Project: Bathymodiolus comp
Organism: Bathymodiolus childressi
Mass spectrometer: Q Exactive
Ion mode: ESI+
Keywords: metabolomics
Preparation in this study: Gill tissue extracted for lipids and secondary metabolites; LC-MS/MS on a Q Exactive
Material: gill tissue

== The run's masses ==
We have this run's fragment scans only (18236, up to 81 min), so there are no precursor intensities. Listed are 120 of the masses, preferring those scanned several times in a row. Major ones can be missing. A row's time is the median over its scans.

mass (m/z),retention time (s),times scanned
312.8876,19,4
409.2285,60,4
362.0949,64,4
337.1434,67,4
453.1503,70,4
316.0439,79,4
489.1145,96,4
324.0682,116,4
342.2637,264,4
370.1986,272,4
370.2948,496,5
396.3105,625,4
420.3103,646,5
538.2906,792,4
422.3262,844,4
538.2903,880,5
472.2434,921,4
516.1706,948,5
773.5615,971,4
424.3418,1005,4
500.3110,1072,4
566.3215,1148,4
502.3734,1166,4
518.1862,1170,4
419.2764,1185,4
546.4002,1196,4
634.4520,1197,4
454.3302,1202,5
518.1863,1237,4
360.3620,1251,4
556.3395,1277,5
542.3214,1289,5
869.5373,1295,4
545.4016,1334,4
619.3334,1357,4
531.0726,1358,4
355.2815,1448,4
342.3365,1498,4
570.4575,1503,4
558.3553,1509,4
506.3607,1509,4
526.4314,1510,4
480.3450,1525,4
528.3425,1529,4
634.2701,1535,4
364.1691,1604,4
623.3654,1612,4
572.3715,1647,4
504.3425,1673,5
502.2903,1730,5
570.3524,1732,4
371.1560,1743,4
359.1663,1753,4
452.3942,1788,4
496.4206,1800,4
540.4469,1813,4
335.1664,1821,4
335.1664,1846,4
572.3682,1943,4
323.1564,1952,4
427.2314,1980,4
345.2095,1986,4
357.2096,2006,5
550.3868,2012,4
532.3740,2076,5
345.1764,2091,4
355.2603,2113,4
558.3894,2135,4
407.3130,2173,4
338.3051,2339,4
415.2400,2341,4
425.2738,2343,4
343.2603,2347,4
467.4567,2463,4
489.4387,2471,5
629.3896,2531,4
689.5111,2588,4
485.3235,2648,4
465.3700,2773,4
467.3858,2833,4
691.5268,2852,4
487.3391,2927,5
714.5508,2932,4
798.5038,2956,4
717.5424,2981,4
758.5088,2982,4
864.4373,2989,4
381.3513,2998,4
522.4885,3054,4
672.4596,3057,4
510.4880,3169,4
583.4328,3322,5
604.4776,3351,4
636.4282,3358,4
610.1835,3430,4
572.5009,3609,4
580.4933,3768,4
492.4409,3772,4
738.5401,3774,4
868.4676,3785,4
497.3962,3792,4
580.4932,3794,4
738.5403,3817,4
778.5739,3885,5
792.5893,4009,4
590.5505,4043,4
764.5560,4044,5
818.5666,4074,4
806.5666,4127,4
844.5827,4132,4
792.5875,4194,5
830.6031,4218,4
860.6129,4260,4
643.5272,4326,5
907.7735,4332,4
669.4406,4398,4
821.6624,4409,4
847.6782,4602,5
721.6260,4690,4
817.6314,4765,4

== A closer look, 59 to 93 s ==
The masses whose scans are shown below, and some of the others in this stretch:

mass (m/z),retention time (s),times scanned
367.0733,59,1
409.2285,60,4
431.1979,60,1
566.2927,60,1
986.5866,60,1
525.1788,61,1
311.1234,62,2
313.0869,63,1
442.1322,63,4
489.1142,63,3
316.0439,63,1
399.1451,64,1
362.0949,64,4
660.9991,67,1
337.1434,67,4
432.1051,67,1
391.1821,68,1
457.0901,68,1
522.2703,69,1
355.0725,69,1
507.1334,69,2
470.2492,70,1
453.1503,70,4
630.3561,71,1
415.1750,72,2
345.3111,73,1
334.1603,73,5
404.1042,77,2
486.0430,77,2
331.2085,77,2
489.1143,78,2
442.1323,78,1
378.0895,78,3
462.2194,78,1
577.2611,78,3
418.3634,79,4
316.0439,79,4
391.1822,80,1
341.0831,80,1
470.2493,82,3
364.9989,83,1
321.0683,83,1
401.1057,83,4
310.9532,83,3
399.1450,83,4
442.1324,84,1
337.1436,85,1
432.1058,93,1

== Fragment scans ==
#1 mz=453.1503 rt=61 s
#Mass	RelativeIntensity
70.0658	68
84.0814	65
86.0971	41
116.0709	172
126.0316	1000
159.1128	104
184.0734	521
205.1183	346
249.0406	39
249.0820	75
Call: By mass alone: 159.1128 C7H15N2O2+, 116.0709 C5H10NO2+, 84.0814 C5H10N+, 70.0658 C4H8N+.

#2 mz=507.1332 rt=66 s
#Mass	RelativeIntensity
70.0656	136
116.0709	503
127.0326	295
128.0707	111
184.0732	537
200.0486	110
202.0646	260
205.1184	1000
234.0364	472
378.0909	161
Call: Losses from the precursor: C5H7NO3 to 378.0909. By mass alone: 128.0707 C6H10NO2+, 116.0709 C5H10NO2+, 70.0656 C4H8N+.

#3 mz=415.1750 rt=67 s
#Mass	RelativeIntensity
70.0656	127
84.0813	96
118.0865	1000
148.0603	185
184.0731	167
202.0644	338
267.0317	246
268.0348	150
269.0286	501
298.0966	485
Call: By mass alone: 118.0865 C5H12NO2+, 84.0813 C5H10N+, 70.0656 C4H8N+.

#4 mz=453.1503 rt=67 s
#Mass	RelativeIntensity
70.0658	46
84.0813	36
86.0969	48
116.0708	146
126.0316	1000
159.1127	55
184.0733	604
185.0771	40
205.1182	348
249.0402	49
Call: Tentative formulas, best first: C20H25N2O10+ 0.81. The first would be C20H24N2O10 as [M+H]+. Assuming C20H25N2O10+: assigned ions: 249.0402 C12H9O6+, 205.1182 C8H17N2O4+, 159.1127 C7H15N2O2+, 116.0708 C5H10NO2+, 86.0969 C5H12N+, 70.0658 C4H8N+.

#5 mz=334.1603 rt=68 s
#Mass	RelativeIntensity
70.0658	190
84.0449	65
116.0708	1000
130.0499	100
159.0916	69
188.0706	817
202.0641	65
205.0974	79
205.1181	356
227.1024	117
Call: Best ion formula, uncertain: C13H24N3O7+. (p = 0.64).
Assigned peaks:
70.0658 C4H8N+
84.0449 C4H6NO+
116.0708 C5H10NO2+
130.0499 C5H8NO3+
159.0916 C10H11N2+
188.0706 C11H10NO2+
205.0974 C11H13N2O2+
205.1181 C8H17N2O4+
227.1024 C10H15N2O4+

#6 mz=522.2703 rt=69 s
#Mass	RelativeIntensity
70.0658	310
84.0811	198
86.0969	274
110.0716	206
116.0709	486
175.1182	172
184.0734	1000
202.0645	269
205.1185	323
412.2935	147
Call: By mass alone: 116.0709 C5H10NO2+, 110.0716 C5H8N3+, 86.0969 C5H12N+, 84.0811 C5H10N+, 70.0658 C4H8N+. Possible markers: 110.0716 (histidine immonium), 84.0811 (lysine or pipecolate immonium), 70.0658 (proline immonium).

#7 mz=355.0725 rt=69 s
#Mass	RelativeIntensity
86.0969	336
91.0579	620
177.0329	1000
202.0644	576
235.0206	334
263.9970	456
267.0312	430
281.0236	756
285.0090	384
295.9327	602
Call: By mass alone: 86.0969 C5H12N+.

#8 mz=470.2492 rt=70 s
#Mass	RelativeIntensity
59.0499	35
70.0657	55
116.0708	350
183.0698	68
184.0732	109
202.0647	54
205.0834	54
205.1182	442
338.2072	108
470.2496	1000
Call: Losses from the precursor: C5H8O4 to 338.2072. By mass alone: 116.0708 C5H10NO2+, 70.0657 C4H8N+.

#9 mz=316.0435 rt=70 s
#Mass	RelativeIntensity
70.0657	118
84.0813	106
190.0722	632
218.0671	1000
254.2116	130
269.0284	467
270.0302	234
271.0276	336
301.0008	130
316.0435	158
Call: Losses from the precursor: H3PO4 to 218.0671. By mass alone: 84.0813 C5H10N+, 70.0657 C4H8N+.

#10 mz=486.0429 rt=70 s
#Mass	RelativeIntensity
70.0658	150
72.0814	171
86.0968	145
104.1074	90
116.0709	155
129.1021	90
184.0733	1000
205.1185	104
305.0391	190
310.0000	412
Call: By mass alone: 116.0709 C5H10NO2+, 104.1074 C5H14NO+, 86.0968 C5H12N+, 72.0814 C4H10N+, 70.0658 C4H8N+.

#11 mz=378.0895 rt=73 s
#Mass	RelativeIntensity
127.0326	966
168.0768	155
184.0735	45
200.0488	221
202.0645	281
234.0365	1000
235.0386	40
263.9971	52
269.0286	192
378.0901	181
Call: Ion C12H20N5O5S2+, likely [M+H]+ of C12H19N5O5S2; structure open. (p = 0.80).
Possible structures for C12H19N5O5S2 [M+H]+ (probability):
Cn1cnc(SSCC(N)C(=O)NCC(=O)O)c1CC(N)C(=O)O (in silico) 0.16
none of these 0.84
Assigned peaks:
127.0326 C5H7N2S+
168.0768 C7H10N3O2+
200.0488 C7H10N3O2S+
202.0645 C7H12N3O2S+
234.0365 C7H12N3O2S2+
269.0286 C10H11N3O2S2+•
378.0901 precursor

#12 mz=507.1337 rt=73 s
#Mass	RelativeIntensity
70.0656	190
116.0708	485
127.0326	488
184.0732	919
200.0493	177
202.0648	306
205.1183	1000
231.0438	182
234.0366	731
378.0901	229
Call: By mass alone: 116.0708 C5H10NO2+, 70.0656 C4H8N+. Possible markers: 70.0656 (proline immonium).

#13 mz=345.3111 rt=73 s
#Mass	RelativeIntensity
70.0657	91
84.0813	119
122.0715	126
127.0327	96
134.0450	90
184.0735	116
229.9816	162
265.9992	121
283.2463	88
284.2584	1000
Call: Tentative formulas, best first: C19H41N2O3+ 0.28. By mass alone: 122.0715 C6H8N3+, 84.0813 C5H10N+, 70.0657 C4H8N+.

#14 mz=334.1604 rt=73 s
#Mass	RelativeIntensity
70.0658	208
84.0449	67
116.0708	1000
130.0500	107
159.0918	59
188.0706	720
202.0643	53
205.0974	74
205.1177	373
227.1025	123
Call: Best ion formula, uncertain: C13H24N3O7+. (p = 0.64).
Assigned peaks:
70.0658 C4H8N+
84.0449 C4H6NO+
116.0708 C5H10NO2+
130.0500 C5H8NO3+
159.0918 C10H11N2+
188.0706 C11H10NO2+
205.0974 C11H13N2O2+
227.1025 C10H15N2O4+

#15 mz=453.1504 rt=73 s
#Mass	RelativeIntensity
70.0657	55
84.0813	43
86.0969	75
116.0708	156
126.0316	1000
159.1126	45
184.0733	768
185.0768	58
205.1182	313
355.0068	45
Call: Tentative formulas, best first: C20H25N2O10+ 0.77. The first would be C20H24N2O10 as [M+H]+. Assuming C20H25N2O10+: fragment formulas: 205.1182 C8H17N2O4+, 159.1126 C7H15N2O2+, 116.0708 C5H10NO2+, 86.0969 C5H12N+, 84.0813 C5H10N+, 70.0657 C4H8N+.

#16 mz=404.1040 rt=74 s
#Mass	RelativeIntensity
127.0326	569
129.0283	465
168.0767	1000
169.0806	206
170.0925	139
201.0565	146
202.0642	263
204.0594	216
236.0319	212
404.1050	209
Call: By mass alone: 170.0925 C7H12N3O2+, 168.0767 C7H10N3O2+.

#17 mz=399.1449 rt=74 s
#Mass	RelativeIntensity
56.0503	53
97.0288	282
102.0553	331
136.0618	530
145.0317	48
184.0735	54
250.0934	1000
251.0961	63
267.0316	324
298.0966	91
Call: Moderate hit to S-adenosyl-L-methionine, C[S+](CCC(N)C(=O)[O-])CC1OC(n2cnc3c(N)ncnc32)C(O)C1O; C15H22N6O5S as [M+H]+. The formula is firmer than the structure.
Assigned peaks:
56.0503 C3H6N+
97.0288 C5H5O2+
102.0553 C4H8NO2+
145.0317 C6H9O2S+
250.0934 C10H12N5O3+

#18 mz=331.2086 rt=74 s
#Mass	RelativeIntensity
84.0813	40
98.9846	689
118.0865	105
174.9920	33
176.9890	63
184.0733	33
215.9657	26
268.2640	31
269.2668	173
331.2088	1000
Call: Ion C15H32NaO6+, likely [M+Na]+ of C15H32O6; structure open. Another ion of the same compound would help confirm this. (p = 0.88)

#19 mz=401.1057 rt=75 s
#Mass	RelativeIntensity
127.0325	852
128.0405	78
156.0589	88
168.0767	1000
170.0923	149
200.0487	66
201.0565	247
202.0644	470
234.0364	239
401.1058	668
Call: Ion C14H21N6O4S2+, likely [M+H]+ of C14H20N6O4S2; structure open. (p = 0.95).
Possible structures for C14H20N6O4S2 [M+H]+ (probability):
ovothiol A disulfide, Cn1cnc(SSc2ncn(C)c2CC(N)C(=O)O)c1CC(N)C(=O)O 0.44
Cn1cnc(CC(N)C(=O)O)c1SSc1c(CC(N)C(=O)O)ncn1C 0.14
none of these 0.42
Assigned peaks:
127.0325 C5H7N2S+
156.0589 C6H10N3S+
168.0767 C7H10N3O2+
170.0923 C7H12N3O2+
200.0487 C7H10N3O2S+
202.0644 C7H12N3O2S+
234.0364 C7H12N3O2S2+
401.1058 precursor

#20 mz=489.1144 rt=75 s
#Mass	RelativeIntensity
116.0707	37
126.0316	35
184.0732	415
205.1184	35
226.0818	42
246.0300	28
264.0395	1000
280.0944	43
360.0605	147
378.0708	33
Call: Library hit: Citicoline; C14H26N4O11P2; [M+H]+; C[N+](C)(C)CCOP(=O)([O-])OP(=O)(O)OCC1OC(n2ccc(N)nc2=O)C(O)C1O.
Assigned peaks:
184.0732 C5H15NO4P+ phosphocholine head group
360.0605 C12H15N3O8P+

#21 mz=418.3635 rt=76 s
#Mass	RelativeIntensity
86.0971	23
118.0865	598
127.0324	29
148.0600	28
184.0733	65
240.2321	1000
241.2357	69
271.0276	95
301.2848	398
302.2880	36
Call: Tentative formulas, best first: C22H48N3O4+ 0.49. By mass alone: 118.0865 C5H12NO2+.

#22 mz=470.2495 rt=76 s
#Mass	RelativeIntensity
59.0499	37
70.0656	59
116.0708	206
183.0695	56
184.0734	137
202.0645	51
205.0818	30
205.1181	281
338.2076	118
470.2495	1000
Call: Losses from the precursor: C5H8O4 to 338.2076. By mass alone: 116.0708 C5H10NO2+, 70.0656 C4H8N+. Possible markers: 70.0656 (proline immonium).

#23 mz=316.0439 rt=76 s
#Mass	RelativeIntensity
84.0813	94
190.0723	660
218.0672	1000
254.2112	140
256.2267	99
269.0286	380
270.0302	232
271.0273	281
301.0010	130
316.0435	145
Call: Losses from the precursor: H3PO4 to 218.0672. By mass alone: 84.0813 C5H10N+.

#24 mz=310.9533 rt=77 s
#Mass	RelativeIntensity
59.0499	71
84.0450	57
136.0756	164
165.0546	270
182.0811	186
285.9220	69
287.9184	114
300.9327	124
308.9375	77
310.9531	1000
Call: By mass alone: 84.0450 C4H6NO+. Possible markers: 84.0450 (glutamate or glutamine fragment).

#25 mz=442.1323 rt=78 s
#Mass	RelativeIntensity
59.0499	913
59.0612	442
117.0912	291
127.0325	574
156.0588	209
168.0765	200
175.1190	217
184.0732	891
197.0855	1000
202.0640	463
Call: By mass alone: 117.0912 C6H13O2+.

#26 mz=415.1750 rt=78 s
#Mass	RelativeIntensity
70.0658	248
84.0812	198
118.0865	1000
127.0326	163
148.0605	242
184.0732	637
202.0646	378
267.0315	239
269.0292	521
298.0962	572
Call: By mass alone: 118.0865 C5H12NO2+, 84.0812 C5H10N+, 70.0658 C4H8N+. Possible markers: 84.0812 (lysine or pipecolate immonium), 70.0658 (proline immonium).

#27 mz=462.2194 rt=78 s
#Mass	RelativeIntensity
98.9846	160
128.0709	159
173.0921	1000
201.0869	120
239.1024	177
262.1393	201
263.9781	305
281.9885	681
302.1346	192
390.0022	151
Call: Ion C18H32N5O9+, likely [M+H]+ of C18H31N5O9; structure open. (p = 0.96). Class: Carboxylic acids and derivatives.
Possible structures for C18H31N5O9 [M+H]+ (probability):
Ala-gamma-Glu-meso-Dap-Ala, CC(N)C(=O)NC(CCC(=O)NC(CCCC(N)C(=O)O)C(=O)NC(C)C(=O)O)C(=O)O 0.49
none of these 0.51
Assigned peaks:
128.0709 C6H10NO2+
173.0921 C7H13N2O3+
201.0869 C8H13N2O4+
302.1346 C12H20N3O6+

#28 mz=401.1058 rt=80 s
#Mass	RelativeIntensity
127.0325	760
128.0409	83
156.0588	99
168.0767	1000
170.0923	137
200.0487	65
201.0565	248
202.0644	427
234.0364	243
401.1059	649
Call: Ion C14H21N6O4S2+, likely [M+H]+ of C14H20N6O4S2; structure open. (p = 0.95).
Possible structures for C14H20N6O4S2 [M+H]+ (probability):
ovothiol A disulfide, Cn1cnc(SSc2ncn(C)c2CC(N)C(=O)O)c1CC(N)C(=O)O 0.44
Cn1cnc(CC(N)C(=O)O)c1SSc1c(CC(N)C(=O)O)ncn1C 0.14
none of these 0.42
Assigned peaks:
127.0325 C5H7N2S+
156.0588 C6H10N3S+
168.0767 C7H10N3O2+
170.0923 C7H12N3O2+
200.0487 C7H10N3O2S+
202.0644 C7H12N3O2S+
234.0364 C7H12N3O2S2+
401.1059 precursor

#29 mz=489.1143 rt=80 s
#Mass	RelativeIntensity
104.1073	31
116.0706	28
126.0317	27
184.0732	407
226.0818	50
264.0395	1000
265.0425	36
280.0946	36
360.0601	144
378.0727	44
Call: Putatively Citicoline (C14H26N4O11P2, [M+H]+): C[N+](C)(C)CCOP(=O)([O-])OP(=O)(O)OCC1OC(n2ccc(N)nc2=O)C(O)C1O.
Assigned peaks:
104.1073 C5H14NO+ choline
184.0732 C5H15NO4P+ phosphocholine head group
360.0601 C12H15N3O8P+
378.0727 C10H22NO10P2+

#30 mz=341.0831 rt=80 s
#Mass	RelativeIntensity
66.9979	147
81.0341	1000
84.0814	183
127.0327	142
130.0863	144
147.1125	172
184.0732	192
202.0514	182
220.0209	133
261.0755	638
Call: By mass alone: 130.0863 C6H12NO2+, 84.0814 C5H10N+, 81.0341 C5H5O+. Possible markers: 84.0814 (lysine or pipecolate immonium).

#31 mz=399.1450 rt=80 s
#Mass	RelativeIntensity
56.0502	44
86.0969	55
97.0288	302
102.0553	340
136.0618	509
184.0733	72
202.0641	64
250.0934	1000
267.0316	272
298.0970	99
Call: [M+H]+ of C15H22N6O5S. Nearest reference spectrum S-adenosyl-L-methionine, C[S+](CCC(N)C(=O)[O-])CC1OC(n2cnc3c(N)ncnc32)C(O)C1O; the fit is partial, so an isomer is as likely.
Assigned peaks:
56.0502 C3H6N+
97.0288 C5H5O2+
102.0553 C4H8NO2+
250.0934 C10H12N5O3+
298.0970 C11H16N5O3S+

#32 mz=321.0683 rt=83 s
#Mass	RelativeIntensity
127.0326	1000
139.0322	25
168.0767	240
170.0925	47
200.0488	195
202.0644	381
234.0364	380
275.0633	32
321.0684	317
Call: Ion C10H17N4O4S2+, likely [M+H]+ of C10H16N4O4S2; structure open. (p = 0.91).
Possible structures for C10H16N4O4S2 [M+H]+ (probability):
Cn1cnc(SSCC(N)C(=O)O)c1CC(N)C(=O)O (in silico) 0.21
none of these 0.79
Assigned peaks:
127.0326 C5H7N2S+
168.0767 C7H10N3O2+
170.0925 C7H12N3O2+
200.0488 C7H10N3O2S+
202.0644 C7H12N3O2S+
234.0364 C7H12N3O2S2+
321.0684 precursor

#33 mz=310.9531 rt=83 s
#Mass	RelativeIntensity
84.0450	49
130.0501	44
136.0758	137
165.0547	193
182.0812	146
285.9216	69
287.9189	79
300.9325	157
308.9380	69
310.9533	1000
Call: By mass alone: 84.0450 C4H6NO+. Possible markers: 84.0450 (glutamate or glutamine fragment).

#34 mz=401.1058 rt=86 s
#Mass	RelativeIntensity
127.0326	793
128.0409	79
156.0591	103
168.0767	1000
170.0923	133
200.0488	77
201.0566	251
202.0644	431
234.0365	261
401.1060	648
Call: Ion C14H21N6O4S2+, likely [M+H]+ of C14H20N6O4S2; structure open. (p = 0.95). Class: Carboxylic acids and derivatives.
Possible structures for C14H20N6O4S2 [M+H]+ (probability):
ovothiol A disulfide, Cn1cnc(SSc2ncn(C)c2CC(N)C(=O)O)c1CC(N)C(=O)O 0.44
Cn1cnc(CC(N)C(=O)O)c1SSc1c(CC(N)C(=O)O)ncn1C 0.14
none of these 0.42
Assigned peaks:
127.0326 C5H7N2S+
156.0591 C6H10N3S+
168.0767 C7H10N3O2+
170.0923 C7H12N3O2+
200.0488 C7H10N3O2S+
202.0644 C7H12N3O2S+
234.0365 C7H12N3O2S2+
401.1060 precursor

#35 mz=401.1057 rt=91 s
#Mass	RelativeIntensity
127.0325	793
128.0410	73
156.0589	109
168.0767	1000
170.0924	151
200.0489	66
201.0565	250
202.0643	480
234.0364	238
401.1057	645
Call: Ion C14H21N6O4S2+, likely [M+H]+ of C14H20N6O4S2; structure open. (p = 0.95).
Possible structures for C14H20N6O4S2 [M+H]+ (probability):
ovothiol A disulfide, Cn1cnc(SSc2ncn(C)c2CC(N)C(=O)O)c1CC(N)C(=O)O 0.44
Cn1cnc(CC(N)C(=O)O)c1SSc1c(CC(N)C(=O)O)ncn1C 0.14
none of these 0.42
Assigned peaks:
127.0325 C5H7N2S+
156.0589 C6H10N3S+
168.0767 C7H10N3O2+
170.0924 C7H12N3O2+
200.0489 C7H10N3O2S+
202.0643 C7H12N3O2S+
234.0364 C7H12N3O2S2+
401.1057 precursor

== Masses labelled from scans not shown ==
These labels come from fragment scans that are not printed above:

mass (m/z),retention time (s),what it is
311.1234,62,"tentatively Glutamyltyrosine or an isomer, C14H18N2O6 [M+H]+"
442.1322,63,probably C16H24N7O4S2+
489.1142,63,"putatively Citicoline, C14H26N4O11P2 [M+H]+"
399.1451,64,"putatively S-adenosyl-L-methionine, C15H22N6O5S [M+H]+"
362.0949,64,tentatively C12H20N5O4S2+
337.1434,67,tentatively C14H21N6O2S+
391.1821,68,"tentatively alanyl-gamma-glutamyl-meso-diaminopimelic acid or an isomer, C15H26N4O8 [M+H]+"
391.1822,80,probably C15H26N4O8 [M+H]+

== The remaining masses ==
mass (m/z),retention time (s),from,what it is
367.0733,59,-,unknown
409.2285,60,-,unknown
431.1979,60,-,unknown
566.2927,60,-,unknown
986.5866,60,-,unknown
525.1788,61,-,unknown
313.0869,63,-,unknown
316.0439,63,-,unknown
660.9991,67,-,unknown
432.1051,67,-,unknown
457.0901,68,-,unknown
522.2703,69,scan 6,unknown
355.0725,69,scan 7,unknown
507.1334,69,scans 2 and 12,unknown
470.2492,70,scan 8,unknown
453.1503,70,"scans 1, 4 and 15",unknown
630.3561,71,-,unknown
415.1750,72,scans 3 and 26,unknown
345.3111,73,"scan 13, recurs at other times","unknown (perhaps background, or a peak's tail)"
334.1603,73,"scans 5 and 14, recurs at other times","tentatively C13H24N3O7+ (perhaps background, or a peak's tail)"
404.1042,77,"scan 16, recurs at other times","unknown (perhaps background, or a peak's tail)"
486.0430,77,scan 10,unknown
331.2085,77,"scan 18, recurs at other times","probably C15H32O6 [M+Na]+ (perhaps background, or a peak's tail)"
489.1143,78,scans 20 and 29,"putatively Citicoline, C14H26N4O11P2 [M+H]+"
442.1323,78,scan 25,unknown
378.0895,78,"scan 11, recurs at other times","probably C12H19N5O5S2 [M+H]+ (perhaps background, or a peak's tail)"
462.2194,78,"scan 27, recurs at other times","probably C18H31N5O9 [M+H]+ (perhaps background, or a peak's tail)"
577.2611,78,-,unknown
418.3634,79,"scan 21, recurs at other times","unknown (perhaps background, or a peak's tail)"
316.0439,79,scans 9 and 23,unknown
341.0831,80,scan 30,unknown
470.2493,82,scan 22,unknown
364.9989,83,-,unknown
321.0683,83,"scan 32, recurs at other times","probably C10H16N4O4S2 [M+H]+ (perhaps background, or a peak's tail)"
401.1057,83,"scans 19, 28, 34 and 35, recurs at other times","probably C14H20N6O4S2 [M+H]+ (perhaps background, or a peak's tail)"
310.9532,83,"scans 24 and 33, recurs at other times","unknown (perhaps background, or a peak's tail)"
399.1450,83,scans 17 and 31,"tentatively S-adenosyl-L-methionine or an isomer, C15H22N6O5S [M+H]+"
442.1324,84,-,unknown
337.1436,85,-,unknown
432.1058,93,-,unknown